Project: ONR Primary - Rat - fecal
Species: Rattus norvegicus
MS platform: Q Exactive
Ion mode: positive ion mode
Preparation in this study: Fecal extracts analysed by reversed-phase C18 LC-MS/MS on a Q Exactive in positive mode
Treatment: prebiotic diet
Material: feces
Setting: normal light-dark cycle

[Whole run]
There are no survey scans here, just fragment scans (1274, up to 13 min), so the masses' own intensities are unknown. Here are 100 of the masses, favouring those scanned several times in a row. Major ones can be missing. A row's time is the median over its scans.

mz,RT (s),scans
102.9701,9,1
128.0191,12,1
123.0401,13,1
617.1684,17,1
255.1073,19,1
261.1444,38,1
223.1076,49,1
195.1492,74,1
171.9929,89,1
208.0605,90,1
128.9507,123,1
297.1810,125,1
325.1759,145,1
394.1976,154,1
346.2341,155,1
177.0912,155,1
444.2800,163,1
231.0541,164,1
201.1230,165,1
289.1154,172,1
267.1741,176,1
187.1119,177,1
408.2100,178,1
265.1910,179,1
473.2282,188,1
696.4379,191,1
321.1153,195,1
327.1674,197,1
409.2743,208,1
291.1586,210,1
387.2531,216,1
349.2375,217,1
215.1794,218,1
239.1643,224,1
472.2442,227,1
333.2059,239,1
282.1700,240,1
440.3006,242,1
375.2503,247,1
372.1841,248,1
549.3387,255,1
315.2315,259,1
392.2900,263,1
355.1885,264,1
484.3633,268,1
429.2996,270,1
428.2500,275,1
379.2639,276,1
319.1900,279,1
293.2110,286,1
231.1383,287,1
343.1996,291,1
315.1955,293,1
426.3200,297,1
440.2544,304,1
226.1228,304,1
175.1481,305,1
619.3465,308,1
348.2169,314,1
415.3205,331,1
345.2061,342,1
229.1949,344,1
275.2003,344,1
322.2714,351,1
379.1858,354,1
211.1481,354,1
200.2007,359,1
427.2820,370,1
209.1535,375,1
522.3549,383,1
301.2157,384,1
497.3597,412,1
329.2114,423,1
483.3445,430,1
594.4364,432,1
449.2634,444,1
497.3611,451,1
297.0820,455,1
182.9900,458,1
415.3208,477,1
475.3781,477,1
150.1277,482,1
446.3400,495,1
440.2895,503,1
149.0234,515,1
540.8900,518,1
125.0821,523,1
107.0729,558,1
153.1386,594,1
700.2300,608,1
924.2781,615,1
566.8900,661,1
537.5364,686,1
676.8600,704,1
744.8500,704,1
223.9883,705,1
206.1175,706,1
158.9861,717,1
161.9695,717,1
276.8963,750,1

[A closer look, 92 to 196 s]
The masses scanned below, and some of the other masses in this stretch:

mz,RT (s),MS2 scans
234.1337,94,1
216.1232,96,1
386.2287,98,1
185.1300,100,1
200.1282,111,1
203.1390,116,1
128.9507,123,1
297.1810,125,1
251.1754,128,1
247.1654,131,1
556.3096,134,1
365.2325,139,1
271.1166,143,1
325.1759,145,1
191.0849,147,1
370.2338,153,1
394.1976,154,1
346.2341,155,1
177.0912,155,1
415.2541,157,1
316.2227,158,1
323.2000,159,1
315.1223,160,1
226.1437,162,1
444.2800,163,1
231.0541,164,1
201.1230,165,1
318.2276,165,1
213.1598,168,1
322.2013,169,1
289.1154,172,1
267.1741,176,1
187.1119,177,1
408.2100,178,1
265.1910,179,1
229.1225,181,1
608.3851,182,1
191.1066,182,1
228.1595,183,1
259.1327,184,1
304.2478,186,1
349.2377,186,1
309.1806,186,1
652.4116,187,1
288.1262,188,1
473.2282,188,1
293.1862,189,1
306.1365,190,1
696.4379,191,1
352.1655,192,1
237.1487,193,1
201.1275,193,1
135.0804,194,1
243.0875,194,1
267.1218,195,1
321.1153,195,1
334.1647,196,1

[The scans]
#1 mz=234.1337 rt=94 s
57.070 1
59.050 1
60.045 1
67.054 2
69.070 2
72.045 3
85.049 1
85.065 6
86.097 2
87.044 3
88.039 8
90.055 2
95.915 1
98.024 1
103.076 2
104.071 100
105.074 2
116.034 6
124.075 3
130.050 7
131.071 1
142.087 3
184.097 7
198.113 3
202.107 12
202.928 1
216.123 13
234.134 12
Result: Tentatively Methyl pantothenate, COC(=O)CCNC(=O)C(O)C(C)(C)CO (C10H19NO5, [M+H]+). Estimated probability 0.65.
Ranked candidates for C10H19NO5 [M+H]+: Methyl pantothenate, COC(=O)CCNC(=O)C(O)C(C)(C)CO 0.65 | other 0.35

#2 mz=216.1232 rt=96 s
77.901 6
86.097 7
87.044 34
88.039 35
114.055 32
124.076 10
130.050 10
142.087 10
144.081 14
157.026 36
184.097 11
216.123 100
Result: Appears at about the same time as scan 1, and the two masses fit one molecule, C10H19NO5, as [M+H]+ there and [M+H-H2O]+ here. The ion is then C10H18NO4+.

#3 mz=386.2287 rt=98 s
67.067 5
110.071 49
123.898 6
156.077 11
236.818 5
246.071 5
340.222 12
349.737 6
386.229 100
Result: Ion formula probably C18H32N3O6+. Estimated probability 0.62.

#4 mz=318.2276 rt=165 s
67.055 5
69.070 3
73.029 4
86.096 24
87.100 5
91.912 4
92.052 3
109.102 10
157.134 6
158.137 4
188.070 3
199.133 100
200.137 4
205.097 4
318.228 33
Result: Ion formula probably C16H32NO5+. This spectrum alone may not be enough to confirm it. Estimated probability 0.76.

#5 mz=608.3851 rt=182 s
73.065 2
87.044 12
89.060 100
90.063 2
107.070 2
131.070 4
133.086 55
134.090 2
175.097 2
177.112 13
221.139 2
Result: Assigned ions: 177.112 C8H17O4+, 133.086 C6H13O3+, 89.060 C4H9O2+. Formula C26H54O14, ion [M+NH4]+. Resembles HO-PEG13-OH (OCCOCCOCCOCCOCCOCCOCCOCCOCCOCCOCCOCCOCCO) but not peak for peak; possibly an isomer.

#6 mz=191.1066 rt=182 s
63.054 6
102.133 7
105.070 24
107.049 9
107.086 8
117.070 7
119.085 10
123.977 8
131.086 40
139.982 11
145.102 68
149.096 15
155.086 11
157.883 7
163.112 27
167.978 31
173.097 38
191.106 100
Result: Assigned product ions: 173.097 C12H13O+, 163.112 C11H15O+, 149.096 C10H13O+, 145.102 C11H13+, 131.086 C10H11+, 105.070 C8H9+. Ion formula C12H15O2+; adduct and structure open. Estimated probability 1.00.

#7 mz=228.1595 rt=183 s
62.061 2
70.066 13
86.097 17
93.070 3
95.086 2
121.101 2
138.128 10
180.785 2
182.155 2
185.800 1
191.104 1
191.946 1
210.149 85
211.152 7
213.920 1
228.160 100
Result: Peaks explained: 210.149 C12H20NO2+, 138.128 C9H16N+, 86.097 C5H12N+, 70.066 C4H8N+. Ion formula C12H22NO3+; adduct and structure open. Estimated probability 0.99.

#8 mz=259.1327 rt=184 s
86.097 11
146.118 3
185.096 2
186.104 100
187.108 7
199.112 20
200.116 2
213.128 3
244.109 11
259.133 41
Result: The ion is best explained as C16H19O3+.

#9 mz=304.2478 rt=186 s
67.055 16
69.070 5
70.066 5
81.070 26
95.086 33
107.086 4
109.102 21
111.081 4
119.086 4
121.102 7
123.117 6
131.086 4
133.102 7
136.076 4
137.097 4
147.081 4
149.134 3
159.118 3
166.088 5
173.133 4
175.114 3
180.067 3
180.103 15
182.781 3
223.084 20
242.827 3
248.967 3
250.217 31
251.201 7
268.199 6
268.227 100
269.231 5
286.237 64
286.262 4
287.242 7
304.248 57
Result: Fragments: 286.237 C16H32NO3+, 268.227 C16H30NO2+, 250.217 C16H28NO+, 109.102 C8H13+, 95.086 C7H11+, 81.070 C6H9+. C16H34NO4+; most likely C16H33NO4 as [M+H]+. No structure assigned. Estimated probability 0.95.

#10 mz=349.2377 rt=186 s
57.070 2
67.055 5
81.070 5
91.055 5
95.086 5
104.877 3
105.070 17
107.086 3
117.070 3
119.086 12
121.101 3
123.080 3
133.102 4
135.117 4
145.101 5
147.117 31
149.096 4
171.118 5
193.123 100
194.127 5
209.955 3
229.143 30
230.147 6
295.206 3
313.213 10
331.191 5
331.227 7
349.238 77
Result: Fragments: 229.143 C12H21O4+, 193.123 C12H17O2+, 147.117 C11H15+. Ion formula probably C21H33O4+. Estimated probability 0.83.
Ranked candidates for C21H32O4 [M+H]+: Alfadolone, CC12CC(=O)C3C(CCC4CC(O)CCC43C)C1CCC2C(=O)CO 0.36 | other 0.64

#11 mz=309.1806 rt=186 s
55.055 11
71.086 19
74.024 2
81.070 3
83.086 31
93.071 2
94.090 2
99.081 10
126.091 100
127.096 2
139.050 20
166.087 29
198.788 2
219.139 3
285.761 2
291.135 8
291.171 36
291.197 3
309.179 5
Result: Ion formula probably C16H25N2O4+. This ion alone may not settle the call. Estimated probability 0.59.

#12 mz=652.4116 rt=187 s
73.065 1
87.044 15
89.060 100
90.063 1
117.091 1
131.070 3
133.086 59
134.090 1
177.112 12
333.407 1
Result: Assigned ions: 133.086 C6H13O3+, 89.060 C4H9O2+. Level 3: C28H58O15 | [M+NH4]+ | HO-PEG14-OH or isomer | O(CCOCCOCCOCCOCCOCCOCCO)CCOCCOCCOCCOCCOCCOCCO

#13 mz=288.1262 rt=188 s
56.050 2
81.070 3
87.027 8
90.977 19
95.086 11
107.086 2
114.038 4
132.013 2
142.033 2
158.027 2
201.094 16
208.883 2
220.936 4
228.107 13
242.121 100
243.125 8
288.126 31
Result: Fragment formulas: 242.121 C12H20NO2S+, 201.094 C10H17O2S+. Ion formula C13H22NO4S+; adduct and structure open. Estimated probability 0.91. Class: Carboxylic acids and derivatives.

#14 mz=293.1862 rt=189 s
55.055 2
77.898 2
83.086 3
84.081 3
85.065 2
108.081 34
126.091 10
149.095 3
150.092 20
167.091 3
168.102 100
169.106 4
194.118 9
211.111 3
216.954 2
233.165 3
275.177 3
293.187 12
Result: Assigned product ions: 168.102 C9H14NO2+, 108.081 C7H10N+. Ion formula C16H25N2O3+; adduct and structure open. Estimated probability 0.98.

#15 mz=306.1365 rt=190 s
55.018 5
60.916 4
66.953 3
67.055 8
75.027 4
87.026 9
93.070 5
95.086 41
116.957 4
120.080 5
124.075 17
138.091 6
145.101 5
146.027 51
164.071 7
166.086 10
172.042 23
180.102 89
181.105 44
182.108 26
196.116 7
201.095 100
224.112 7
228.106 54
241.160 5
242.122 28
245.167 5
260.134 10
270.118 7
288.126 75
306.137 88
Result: Fragments: 288.126 C13H22NO4S+, 228.106 C11H18NO2S+, 201.095 C10H17O2S+, 180.102 C10H14NO2+, 146.027 C5H8NO2S+, 95.086 C7H11+. C13H24NO5S+; most likely C13H23NO5S as [M+H]+. No structure assigned. Estimated probability 0.95.

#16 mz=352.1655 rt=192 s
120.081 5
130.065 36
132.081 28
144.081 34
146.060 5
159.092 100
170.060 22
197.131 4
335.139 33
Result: Neutral losses: H3N (ammonia) to 335.139. Diagnostic: 159.092 tryptophan immonium, 130.065 indolylmethyl (quinolinium). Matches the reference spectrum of Trp-Phe. Formula C20H21N3O3, ion [M+H]+, structure NC(Cc1c[nH]c2ccccc12)C(=O)NC(Cc1ccccc1)C(=O)O.

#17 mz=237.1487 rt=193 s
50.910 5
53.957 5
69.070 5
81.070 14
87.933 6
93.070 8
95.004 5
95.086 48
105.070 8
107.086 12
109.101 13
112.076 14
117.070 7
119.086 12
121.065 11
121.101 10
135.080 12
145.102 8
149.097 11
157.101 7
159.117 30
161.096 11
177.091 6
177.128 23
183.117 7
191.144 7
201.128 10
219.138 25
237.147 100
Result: Peaks explained: 219.138 C14H19O2+, 159.117 C12H15+, 95.086 C7H11+. Ion formula C14H21O3+; adduct and structure open. Estimated probability 1.00.

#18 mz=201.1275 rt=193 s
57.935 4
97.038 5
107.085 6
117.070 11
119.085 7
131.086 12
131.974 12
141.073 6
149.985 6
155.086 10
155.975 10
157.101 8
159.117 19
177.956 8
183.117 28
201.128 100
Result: Fragments: 183.117 C14H15+, 159.117 C12H15+, 157.101 C12H13+, 155.086 C12H11+, 131.086 C10H11+, 117.070 C9H9+. Ion formula C14H17O+; adduct and structure open. Estimated probability 0.99.

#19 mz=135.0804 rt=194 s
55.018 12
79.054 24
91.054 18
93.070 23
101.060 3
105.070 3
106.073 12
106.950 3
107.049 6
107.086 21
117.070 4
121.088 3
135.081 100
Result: Fragments: 93.070 C7H9+, 79.054 C6H7+. Ion formula C9H11O+; adduct and structure open. Estimated probability 1.00.

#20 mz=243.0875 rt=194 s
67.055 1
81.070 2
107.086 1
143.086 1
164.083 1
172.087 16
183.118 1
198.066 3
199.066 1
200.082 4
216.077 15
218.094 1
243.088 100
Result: Fragments: 216.077 C11H10N3O2+, 200.082 C11H10N3O+, 198.066 C11H8N3O+, 172.087 C10H10N3+. [M+H]+ of C12H10N4O2: lumichrome, Cc1cc2nc3[nH]c(=O)[nH]c(=O)c3nc2cc1C. Estimated probability 0.93. Class: Pteridines and derivatives.
Ranked candidates for C12H10N4O2 [M+H]+: lumichrome, Cc1cc2nc3[nH]c(=O)[nH]c(=O)c3nc2cc1C 0.93 | other 0.07

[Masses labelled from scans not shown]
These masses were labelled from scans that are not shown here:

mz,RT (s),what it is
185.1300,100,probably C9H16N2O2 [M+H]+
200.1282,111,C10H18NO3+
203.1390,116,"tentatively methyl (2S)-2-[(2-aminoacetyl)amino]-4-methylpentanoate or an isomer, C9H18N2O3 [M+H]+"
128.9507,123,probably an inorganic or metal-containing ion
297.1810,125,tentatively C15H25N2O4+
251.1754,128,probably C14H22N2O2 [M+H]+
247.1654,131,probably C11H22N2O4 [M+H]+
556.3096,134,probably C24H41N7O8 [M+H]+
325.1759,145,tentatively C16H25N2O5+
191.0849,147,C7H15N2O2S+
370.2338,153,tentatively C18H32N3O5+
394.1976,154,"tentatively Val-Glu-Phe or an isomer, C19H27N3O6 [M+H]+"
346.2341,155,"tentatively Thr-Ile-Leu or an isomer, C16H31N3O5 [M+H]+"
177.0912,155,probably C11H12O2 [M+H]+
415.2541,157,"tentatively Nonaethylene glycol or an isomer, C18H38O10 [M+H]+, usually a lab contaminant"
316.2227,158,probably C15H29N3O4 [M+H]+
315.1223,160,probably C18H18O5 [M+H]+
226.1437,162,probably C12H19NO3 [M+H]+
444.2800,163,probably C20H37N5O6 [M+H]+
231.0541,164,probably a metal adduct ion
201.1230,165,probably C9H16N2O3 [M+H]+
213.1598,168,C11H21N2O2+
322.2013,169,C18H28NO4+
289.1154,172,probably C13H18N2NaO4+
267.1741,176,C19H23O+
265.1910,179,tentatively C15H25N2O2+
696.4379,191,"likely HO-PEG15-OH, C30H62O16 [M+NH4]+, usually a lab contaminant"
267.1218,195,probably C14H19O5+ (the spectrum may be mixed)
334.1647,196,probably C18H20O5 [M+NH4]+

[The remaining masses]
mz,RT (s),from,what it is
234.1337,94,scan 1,"tentatively Methyl pantothenate, C10H19NO5 [M+H]+"
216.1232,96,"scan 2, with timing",probably [M+H-H2O]+ of the molecule that gives 234.1337 (tentatively Methyl pantothenate)
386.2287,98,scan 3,tentatively C18H32N3O6+
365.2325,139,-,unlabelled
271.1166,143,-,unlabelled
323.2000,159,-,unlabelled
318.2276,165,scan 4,tentatively C16H32NO5+
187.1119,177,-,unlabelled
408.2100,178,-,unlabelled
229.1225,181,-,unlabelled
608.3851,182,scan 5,"tentatively HO-PEG13-OH or an isomer, C26H54O14 [M+NH4]+, usually a lab contaminant"
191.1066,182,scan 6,C12H15O2+
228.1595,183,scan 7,C12H22NO3+
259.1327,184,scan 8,C16H19O3+
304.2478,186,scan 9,probably C16H33NO4 [M+H]+
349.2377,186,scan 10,tentatively C21H33O4+
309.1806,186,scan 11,tentatively C16H25N2O4+
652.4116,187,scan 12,"tentatively HO-PEG14-OH or an isomer, C28H58O15 [M+NH4]+, usually a lab contaminant"
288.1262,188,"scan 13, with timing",probably [M+H-H2O]+ of the molecule that gives 306.1365 (C13H23NO5S)
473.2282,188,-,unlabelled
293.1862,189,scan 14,C16H25N2O3+
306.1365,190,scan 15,probably C13H23NO5S [M+H]+
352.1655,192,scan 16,"putatively Trp-Phe, C20H21N3O3 [M+H]+"
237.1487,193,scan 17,C14H21O3+
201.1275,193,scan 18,C14H17O+
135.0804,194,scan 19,C9H11O+
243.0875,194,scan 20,"lumichrome, C12H10N4O2 [M+H]+"
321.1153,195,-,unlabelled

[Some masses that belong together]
- At 94 s, 2 masses probably come from one molecule, tentatively Methyl pantothenate (C10H19NO5): 234.1337 [M+H]+ and 216.1232 [M+H-H2O]+.
- At 190 s, 2 masses probably come from one molecule, C13H23NO5S: 306.1365 [M+H]+ and 288.1262 [M+H-H2O]+.